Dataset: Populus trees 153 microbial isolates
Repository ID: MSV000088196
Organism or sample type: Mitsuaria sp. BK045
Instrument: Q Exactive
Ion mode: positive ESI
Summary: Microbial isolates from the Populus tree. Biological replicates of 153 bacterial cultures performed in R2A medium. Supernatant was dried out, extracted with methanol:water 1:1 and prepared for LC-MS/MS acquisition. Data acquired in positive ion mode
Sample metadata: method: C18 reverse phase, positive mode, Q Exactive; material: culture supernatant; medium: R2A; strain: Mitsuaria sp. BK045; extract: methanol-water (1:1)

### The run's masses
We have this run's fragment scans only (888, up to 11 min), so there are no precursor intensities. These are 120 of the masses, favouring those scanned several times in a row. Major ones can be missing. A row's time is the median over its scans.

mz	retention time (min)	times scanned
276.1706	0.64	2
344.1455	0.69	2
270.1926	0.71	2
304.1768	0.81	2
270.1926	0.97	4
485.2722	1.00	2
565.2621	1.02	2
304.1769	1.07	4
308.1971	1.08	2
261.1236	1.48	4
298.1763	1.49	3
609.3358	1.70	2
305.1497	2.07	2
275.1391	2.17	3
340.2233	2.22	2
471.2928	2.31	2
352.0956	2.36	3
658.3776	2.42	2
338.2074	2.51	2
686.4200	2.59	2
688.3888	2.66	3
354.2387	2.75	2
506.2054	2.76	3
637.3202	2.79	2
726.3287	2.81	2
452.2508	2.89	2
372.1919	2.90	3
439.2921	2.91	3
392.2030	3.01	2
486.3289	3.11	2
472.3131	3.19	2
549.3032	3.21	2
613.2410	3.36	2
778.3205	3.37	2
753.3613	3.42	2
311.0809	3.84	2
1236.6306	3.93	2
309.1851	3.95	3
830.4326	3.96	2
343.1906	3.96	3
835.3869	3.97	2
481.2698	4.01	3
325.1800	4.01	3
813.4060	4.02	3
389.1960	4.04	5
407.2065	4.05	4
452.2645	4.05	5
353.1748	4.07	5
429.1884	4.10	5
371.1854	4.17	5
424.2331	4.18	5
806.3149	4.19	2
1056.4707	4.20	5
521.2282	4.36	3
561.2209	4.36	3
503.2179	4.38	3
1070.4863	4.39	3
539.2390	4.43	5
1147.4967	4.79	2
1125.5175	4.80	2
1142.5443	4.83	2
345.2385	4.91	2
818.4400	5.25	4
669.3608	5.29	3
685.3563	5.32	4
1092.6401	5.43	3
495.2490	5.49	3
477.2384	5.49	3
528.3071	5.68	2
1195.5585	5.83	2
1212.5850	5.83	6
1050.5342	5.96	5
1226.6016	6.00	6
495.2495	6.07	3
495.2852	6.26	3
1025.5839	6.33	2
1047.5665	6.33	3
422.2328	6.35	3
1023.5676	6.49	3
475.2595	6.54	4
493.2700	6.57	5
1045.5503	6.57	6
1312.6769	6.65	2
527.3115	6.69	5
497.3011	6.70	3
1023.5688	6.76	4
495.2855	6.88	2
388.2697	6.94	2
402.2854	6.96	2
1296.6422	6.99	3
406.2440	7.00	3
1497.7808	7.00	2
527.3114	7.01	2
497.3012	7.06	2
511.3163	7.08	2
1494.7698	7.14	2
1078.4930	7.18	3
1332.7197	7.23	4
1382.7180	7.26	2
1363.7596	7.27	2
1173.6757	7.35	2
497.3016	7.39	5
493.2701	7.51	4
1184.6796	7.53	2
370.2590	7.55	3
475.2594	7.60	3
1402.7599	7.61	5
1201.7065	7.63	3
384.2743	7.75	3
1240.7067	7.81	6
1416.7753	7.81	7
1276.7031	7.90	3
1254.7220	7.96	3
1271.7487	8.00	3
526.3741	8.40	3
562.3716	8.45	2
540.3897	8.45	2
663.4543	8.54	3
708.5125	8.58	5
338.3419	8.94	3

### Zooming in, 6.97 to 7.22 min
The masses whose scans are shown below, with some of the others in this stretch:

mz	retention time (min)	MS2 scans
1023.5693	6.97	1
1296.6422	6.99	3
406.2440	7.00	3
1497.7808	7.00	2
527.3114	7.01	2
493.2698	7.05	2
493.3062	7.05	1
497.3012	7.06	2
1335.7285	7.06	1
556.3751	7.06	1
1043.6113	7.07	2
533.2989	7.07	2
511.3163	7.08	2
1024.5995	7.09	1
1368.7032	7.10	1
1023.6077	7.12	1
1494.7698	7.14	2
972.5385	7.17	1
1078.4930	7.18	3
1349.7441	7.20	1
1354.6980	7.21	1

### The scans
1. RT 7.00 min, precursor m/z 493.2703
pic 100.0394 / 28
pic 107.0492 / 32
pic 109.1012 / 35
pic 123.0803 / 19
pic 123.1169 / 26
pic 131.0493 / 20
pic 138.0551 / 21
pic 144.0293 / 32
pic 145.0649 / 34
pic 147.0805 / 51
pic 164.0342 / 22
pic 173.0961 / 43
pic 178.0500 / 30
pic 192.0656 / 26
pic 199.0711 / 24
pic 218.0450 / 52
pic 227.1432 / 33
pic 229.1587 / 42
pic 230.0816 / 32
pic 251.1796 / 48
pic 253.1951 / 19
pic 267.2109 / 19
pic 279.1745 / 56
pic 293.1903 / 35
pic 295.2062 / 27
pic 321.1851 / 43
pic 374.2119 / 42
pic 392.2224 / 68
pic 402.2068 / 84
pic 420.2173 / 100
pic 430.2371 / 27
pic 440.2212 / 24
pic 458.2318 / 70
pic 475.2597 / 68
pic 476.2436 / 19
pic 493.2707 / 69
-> The ion is C29H37N2O5+.
Fragment ions:
  100.0394 C4H6NO2+
  107.0492 C7H7O+
  109.1012 C8H13+
  123.0803 C8H11O+
  123.1169 C9H15+
  131.0493 C9H7O+
  138.0551 C7H8NO2+
  144.0293 C5H6NO4+
  145.0649 C10H9O+
  147.0805 C10H11O+
  164.0342 C8H6NO3+
  173.0961 C12H13O+
  178.0500 C9H8NO3+
  192.0656 C10H10NO3+
  199.0711 C8H11N2O4+
  218.0450 C11H8NO4+
  227.1432 C16H19O+
  229.1587 C16H21O+
  230.0816 C13H12NO3+
  251.1796 C19H23+
  253.1951 C19H25+
  267.2109 C20H27+
  279.1745 C20H23O+
  293.1903 C21H25O+
  295.2062 C21H27O+
  321.1851 C22H25O2+
  374.2119 C25H28NO2+
  392.2224 C25H30NO3+
  402.2068 C26H28NO3+ loss of C3H9NO2
  420.2173 C26H30NO4+ loss of C3H7NO
  430.2371 C28H32NO3+ loss of CH5NO2
  440.2212 C29H30NO3+ loss of 2 H2O + NH3
  458.2318 C29H32NO4+ loss of H2O + NH3
  475.2597 C29H35N2O4+ loss of H2O
  476.2436 C29H34NO5+ loss of NH3
  493.2707 C29H37N2O5+ (precursor)

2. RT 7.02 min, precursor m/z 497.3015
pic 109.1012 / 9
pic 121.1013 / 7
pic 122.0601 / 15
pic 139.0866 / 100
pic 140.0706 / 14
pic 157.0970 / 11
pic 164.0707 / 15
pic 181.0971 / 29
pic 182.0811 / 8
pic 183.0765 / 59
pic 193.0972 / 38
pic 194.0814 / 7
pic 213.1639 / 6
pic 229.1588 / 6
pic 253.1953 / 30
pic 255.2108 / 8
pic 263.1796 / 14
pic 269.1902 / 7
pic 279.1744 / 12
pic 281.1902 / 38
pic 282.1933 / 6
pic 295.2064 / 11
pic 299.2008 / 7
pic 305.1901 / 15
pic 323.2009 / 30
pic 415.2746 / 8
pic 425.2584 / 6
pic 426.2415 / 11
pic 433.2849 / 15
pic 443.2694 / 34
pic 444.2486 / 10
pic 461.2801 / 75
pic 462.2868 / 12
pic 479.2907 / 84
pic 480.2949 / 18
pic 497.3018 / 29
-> Level 3: related to the [M+H]+ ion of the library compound, CCC1C(C)CC2C3CC4=CCC(=O)c5c(O)[nH]c(c5O)CCCNC(=O)C=CCC4C3C3OC3C12, with +H2 (+2.0157 Da). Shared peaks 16, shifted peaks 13. Formula C29H40N2O5, [M+H]+. Treat the relationship as a lead only.
Fragment ions:
  109.1012 C8H13+
  121.1013 C9H13+
  122.0601 C7H8NO+
  139.0866 C7H11N2O+
  140.0706 C7H10NO2+
  157.0970 C7H13N2O2+
  164.0707 C9H10NO2+
  181.0971 C9H13N2O2+
  182.0811 C9H12NO3+
  183.0765 C8H11N2O3+
  193.0972 C10H13N2O2+
  194.0814 C10H12NO3+
  213.1639 C16H21+
  253.1953 C19H25+
  263.1796 C20H23+
  269.1902 C19H25O+
  279.1744 C20H23O+
  281.1902 C20H25O+
  295.2064 C21H27O+
  299.2008 C20H27O2+
  305.1901 C22H25O+
  323.2009 C22H27O2+
  433.2849 C28H37N2O2+ loss of CH2O2 + H2O
  443.2694 C29H35N2O2+ loss of 3 H2O
  461.2801 C29H37N2O3+ loss of 2 H2O
  479.2907 C29H39N2O4+ loss of H2O
  497.3018 C29H41N2O5+ (precursor)

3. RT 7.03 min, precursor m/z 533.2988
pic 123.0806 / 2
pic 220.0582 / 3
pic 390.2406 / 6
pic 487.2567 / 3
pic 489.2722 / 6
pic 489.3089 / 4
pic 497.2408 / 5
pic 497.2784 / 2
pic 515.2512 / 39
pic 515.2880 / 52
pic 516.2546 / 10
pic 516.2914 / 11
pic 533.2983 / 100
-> Likely formula C30H42N2O5 ([M+Na]+, ion C30H42N2NaO5+). This ion alone may not settle the call.
Fragment ions:
  123.0806 C8H11O+
  220.0582 C9H11NNaO4+
  390.2406 C24H33NNaO2+
  487.2567 C28H36N2NaO4+ loss of C2H6O
  489.2722 C28H38N2NaO4+ loss of C2H4O
  489.3089 C29H42N2NaO3+ loss of CO2
  515.2880 C30H40N2NaO4+ loss of H2O
  533.2983 C30H42N2NaO5+ (precursor)

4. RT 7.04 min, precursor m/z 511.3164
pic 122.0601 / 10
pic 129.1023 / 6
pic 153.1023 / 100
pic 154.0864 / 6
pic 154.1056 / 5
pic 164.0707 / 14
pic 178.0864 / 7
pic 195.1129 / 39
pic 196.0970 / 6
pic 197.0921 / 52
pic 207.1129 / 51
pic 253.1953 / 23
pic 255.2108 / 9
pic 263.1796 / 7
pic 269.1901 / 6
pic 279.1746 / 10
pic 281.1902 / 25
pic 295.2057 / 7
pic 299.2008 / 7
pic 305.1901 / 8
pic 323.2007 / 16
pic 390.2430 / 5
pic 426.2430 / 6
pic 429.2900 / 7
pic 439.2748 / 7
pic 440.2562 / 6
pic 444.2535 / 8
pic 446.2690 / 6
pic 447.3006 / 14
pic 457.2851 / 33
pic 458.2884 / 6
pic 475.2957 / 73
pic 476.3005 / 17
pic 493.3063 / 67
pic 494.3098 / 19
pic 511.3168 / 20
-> Appears at about the same time as scan 3, and the two masses fit one molecule, C30H42N2O5, as [M+Na]+ there and [M+H]+ here. The ion is then C30H43N2O5+.
Fragment ions:
  122.0601 C7H8NO+
  129.1023 C6H13N2O+
  153.1023 C8H13N2O+
  154.0864 C8H12NO2+
  164.0707 C9H10NO2+
  178.0864 C10H12NO2+
  195.1129 C10H15N2O2+
  196.0970 C10H14NO3+
  197.0921 C9H13N2O3+
  207.1129 C11H15N2O2+
  253.1953 C19H25+
  255.2108 C19H27+
  263.1796 C20H23+
  269.1901 C19H25O+
  279.1746 C20H23O+
  281.1902 C20H25O+
  295.2057 C21H27O+
  299.2008 C20H27O2+
  305.1901 C22H25O+
  323.2007 C22H27O2+
  390.2430 C26H32NO2+
  426.2430 C29H32NO2+
  429.2900 C29H37N2O+
  439.2748 C30H35N2O+
  444.2535 C29H34NO3+
  446.2690 C29H36NO3+
  447.3006 C29H39N2O2+ loss of CH2O2 + H2O
  457.2851 C30H37N2O2+ loss of 3 H2O
  475.2957 C30H39N2O3+ loss of 2 H2O
  493.3063 C30H41N2O4+ loss of H2O
  511.3168 C30H43N2O5+ (precursor)

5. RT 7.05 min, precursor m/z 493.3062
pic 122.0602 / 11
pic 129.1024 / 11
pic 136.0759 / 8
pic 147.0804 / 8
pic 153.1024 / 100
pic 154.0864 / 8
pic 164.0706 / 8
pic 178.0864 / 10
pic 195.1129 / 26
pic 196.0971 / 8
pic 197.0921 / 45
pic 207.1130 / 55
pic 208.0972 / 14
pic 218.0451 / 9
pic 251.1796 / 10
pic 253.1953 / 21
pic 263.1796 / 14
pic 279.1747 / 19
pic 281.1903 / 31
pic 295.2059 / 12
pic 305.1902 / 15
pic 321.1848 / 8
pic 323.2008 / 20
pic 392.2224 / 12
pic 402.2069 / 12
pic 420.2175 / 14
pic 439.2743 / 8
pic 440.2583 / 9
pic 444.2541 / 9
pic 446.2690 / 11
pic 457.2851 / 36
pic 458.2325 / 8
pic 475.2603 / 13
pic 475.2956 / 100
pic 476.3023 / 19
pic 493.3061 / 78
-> The ion is C30H41N2O4+.
Fragment ions:
  122.0602 C7H8NO+
  129.1024 C6H13N2O+
  136.0759 C8H10NO+
  147.0804 C10H11O+
  153.1024 C8H13N2O+
  154.0864 C8H12NO2+
  164.0706 C9H10NO2+
  178.0864 C10H12NO2+
  195.1129 C10H15N2O2+
  196.0971 C10H14NO3+
  197.0921 C9H13N2O3+
  207.1130 C11H15N2O2+
  208.0972 C11H14NO3+
  218.0451 C11H8NO4+
  251.1796 C19H23+
  253.1953 C19H25+
  263.1796 C20H23+
  279.1747 C20H23O+
  281.1903 C20H25O+
  295.2059 C21H27O+
  305.1902 C22H25O+
  321.1848 C22H25O2+
  323.2008 C22H27O2+
  392.2224 C25H30NO3+
  420.2175 C26H30NO4+ loss of C4H11N
  439.2743 C30H35N2O+ loss of 3 H2O
  440.2583 C30H34NO2+ loss of 2 H2O + NH3
  444.2541 C29H34NO3+
  446.2690 C29H36NO3+ loss of CH5NO
  457.2851 C30H37N2O2+ loss of 2 H2O
  475.2956 C30H39N2O3+ loss of H2O
  476.3023 C30H40N2O3+•
  493.3061 C30H41N2O4+ (precursor)

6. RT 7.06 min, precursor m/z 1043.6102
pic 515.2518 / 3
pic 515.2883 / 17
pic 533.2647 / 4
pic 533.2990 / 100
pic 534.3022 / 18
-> Comes out with scan 3, and the two masses fit one molecule, C30H42N2O5, as [M+Na]+ there and [2M+Na]+ here. That would make the ion C60H84N4NaO10+.

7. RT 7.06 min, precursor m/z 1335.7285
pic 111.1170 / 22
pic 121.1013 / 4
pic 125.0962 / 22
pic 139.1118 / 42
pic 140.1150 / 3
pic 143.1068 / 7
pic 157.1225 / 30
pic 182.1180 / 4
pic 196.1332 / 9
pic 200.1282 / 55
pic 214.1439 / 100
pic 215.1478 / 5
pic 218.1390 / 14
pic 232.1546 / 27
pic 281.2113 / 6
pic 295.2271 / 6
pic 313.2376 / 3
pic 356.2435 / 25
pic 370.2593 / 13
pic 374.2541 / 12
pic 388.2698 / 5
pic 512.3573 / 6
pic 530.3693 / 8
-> Low-mass fragments fit 157.1225 C9H17O2+, 143.1068 C8H15O2+, 139.1118 C9H15O+, 125.0962 C8H13O+, 111.1170 C8H15+.

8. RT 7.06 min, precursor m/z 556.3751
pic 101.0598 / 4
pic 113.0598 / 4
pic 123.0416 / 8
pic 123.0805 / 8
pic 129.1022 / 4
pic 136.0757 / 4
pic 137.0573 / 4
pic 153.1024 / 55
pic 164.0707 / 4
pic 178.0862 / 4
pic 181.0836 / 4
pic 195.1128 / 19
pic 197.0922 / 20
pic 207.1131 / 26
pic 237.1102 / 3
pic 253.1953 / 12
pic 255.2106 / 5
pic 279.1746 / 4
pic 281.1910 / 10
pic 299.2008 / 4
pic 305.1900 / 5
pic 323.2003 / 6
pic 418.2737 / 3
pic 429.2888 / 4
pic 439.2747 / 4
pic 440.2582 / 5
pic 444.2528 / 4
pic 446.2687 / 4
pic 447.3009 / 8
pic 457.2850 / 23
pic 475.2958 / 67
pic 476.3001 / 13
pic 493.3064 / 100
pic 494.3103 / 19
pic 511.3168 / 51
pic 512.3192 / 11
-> Best ion formula, uncertain: C32H50N3O5+.
Fragment ions:
  113.0598 C6H9O2+
  123.0805 C8H11O+
  153.1024 C8H13N2O+
  164.0707 C9H10NO2+
  195.1128 C10H15N2O2+
  197.0922 C9H13N2O3+
  207.1131 C11H15N2O2+
  253.1953 C19H25+
  255.2106 C19H27+
  281.1910 C20H25O+
  305.1900 C22H25O+
  323.2003 C22H27O2+
  447.3009 C29H39N2O2+
  457.2850 C30H37N2O2+
  475.2958 C30H39N2O3+
  493.3064 C30H41N2O4+
  511.3168 C30H43N2O5+ loss of C2H7N

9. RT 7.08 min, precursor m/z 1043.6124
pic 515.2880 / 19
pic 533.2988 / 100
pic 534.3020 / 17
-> Comes out with scan 3, and together they fit one molecule, C30H42N2O5, as [M+Na]+ there and [2M+Na]+ here. That would make the ion C60H84N4NaO10+.

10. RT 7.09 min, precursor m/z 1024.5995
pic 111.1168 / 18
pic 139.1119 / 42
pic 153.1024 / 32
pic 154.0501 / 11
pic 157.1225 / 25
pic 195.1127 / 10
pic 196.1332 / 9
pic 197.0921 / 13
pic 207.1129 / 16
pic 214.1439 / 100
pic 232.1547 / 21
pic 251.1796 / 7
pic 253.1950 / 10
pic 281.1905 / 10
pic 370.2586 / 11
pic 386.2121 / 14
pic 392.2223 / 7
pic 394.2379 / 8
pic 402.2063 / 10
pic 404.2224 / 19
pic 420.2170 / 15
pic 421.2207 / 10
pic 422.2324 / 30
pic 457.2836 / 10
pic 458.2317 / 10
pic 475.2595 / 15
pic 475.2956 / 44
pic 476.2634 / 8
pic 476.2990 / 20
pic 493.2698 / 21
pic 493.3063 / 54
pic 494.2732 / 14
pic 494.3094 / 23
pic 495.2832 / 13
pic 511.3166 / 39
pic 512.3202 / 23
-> Low-mass fragments fit 157.1225 C9H17O2+, 154.0501 C7H8NO3+, 153.1024 C8H13N2O+, 139.1119 C9H15O+, 111.1168 C8H15+.

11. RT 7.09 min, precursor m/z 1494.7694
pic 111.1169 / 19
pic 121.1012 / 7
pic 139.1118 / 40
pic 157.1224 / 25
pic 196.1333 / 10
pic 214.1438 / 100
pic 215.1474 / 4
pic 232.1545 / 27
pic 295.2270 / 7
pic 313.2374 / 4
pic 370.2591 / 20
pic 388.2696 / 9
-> Low-mass fragments fit 157.1224 C9H17O2+, 139.1118 C9H15O+, 121.1012 C9H13+, 111.1169 C8H15+.

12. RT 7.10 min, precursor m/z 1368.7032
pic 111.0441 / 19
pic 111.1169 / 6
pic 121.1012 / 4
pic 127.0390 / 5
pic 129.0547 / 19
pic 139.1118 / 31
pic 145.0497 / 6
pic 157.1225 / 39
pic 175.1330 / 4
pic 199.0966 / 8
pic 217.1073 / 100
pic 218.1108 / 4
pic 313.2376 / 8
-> Low-mass fragments fit 157.1225 C9H17O2+, 145.0497 C6H9O4+, 139.1118 C9H15O+, 129.0547 C6H9O3+, 111.1169 C8H15+, 111.0441 C6H7O2+.

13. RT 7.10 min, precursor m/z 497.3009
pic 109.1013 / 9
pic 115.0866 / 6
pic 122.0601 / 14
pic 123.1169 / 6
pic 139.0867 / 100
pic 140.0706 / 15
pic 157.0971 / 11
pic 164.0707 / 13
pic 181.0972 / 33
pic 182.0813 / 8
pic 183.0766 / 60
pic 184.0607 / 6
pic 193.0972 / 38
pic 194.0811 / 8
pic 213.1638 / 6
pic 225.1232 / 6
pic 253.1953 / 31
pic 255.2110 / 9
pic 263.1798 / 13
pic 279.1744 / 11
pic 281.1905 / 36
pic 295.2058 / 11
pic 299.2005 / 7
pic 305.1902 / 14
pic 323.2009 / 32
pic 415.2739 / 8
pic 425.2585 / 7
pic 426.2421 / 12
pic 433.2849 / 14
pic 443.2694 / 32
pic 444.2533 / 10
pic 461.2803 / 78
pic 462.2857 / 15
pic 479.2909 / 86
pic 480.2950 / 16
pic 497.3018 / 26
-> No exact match. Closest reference: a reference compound, CCC1C(C)CC2C3CC4=CCC(=O)c5c(O)[nH]c(c5O)CCCNC(=O)C=CCC4C3C3OC3C12 ([M+H]+ 495.2853), shifted by +2.0157 (+H2). 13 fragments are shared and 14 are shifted. Formula C29H40N2O5, [M+H]+. The formula is firmer than the structure.
Fragment ions:
  109.1013 C8H13+
  122.0601 C7H8NO+
  123.1169 C9H15+
  139.0867 C7H11N2O+
  140.0706 C7H10NO2+
  157.0971 C7H13N2O2+
  164.0707 C9H10NO2+
  181.0972 C9H13N2O2+
  182.0813 C9H12NO3+
  183.0766 C8H11N2O3+
  184.0607 C8H10NO4+
  193.0972 C10H13N2O2+
  194.0811 C10H12NO3+
  213.1638 C16H21+
  253.1953 C19H25+
  263.1798 C20H23+
  279.1744 C20H23O+
  281.1905 C20H25O+
  295.2058 C21H27O+
  299.2005 C20H27O2+
  305.1902 C22H25O+
  323.2009 C22H27O2+
  433.2849 C28H37N2O2+ loss of CH2O2 + H2O
  443.2694 C29H35N2O2+ loss of 3 H2O
  444.2533 C29H34NO3+ loss of 2 H2O + NH3
  461.2803 C29H37N2O3+ loss of 2 H2O
  479.2909 C29H39N2O4+ loss of H2O
  497.3018 C29H41N2O5+ (precursor)

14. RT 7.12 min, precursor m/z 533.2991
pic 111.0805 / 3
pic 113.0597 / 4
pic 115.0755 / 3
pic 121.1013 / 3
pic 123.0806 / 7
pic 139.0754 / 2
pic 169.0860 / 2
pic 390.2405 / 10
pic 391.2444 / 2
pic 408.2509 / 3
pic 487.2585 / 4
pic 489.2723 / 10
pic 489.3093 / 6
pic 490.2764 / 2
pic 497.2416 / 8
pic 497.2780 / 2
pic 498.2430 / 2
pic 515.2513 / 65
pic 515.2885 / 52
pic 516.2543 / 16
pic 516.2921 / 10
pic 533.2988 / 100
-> The ion is C30H42N2NaO5+. This ion alone may not settle the call.

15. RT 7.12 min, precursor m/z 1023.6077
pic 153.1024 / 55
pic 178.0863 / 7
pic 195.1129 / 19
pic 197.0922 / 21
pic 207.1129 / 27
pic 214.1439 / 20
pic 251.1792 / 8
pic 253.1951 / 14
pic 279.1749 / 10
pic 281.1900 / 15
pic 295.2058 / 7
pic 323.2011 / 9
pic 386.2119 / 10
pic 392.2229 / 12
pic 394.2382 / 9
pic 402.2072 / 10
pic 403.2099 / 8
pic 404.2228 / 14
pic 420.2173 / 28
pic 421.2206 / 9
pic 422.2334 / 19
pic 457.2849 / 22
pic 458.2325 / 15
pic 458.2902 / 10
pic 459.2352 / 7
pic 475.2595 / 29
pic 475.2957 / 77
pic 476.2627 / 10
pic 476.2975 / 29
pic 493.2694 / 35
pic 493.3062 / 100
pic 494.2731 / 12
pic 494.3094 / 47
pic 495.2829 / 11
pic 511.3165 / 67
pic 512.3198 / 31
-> Low-mass fragments fit 153.1024 C8H13N2O+.

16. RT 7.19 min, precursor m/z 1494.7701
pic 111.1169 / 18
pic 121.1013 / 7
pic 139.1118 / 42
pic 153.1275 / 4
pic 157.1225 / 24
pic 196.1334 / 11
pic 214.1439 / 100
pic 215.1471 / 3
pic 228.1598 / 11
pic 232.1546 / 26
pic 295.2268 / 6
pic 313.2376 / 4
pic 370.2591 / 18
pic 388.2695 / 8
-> Low-mass fragments fit 157.1225 C9H17O2+, 139.1118 C9H15O+, 121.1013 C9H13+, 111.1169 C8H15+.

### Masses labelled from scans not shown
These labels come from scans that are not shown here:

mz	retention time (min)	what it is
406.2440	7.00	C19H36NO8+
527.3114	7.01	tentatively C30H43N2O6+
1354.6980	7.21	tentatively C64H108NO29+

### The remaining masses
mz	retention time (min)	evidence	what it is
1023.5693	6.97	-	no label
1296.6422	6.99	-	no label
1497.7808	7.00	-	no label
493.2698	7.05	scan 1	C29H37N2O5+
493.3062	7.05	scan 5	C30H41N2O4+
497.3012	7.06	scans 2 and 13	probably C29H40N2O5 [M+H]+
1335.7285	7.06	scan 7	no label
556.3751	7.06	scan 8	tentatively C32H50N3O5+
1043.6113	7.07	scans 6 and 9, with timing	probably [2M+Na]+ of the molecule that gives 533.2989 (C30H42N2O5)
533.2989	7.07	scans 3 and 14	probably C30H42N2O5 [M+Na]+
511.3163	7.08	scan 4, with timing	probably [M+H]+ of the molecule that gives 533.2989 (C30H42N2O5)
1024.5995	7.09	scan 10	no label
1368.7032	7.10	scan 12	no label
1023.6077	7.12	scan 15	no label
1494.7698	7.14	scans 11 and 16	no label
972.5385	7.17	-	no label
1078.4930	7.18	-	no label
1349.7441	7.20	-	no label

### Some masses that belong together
- At 7.07 min, 3 masses probably come from one molecule, C30H42N2O5: 533.2989 [M+Na]+, 511.3163 [M+H]+ and 1043.6113 [2M+Na]+.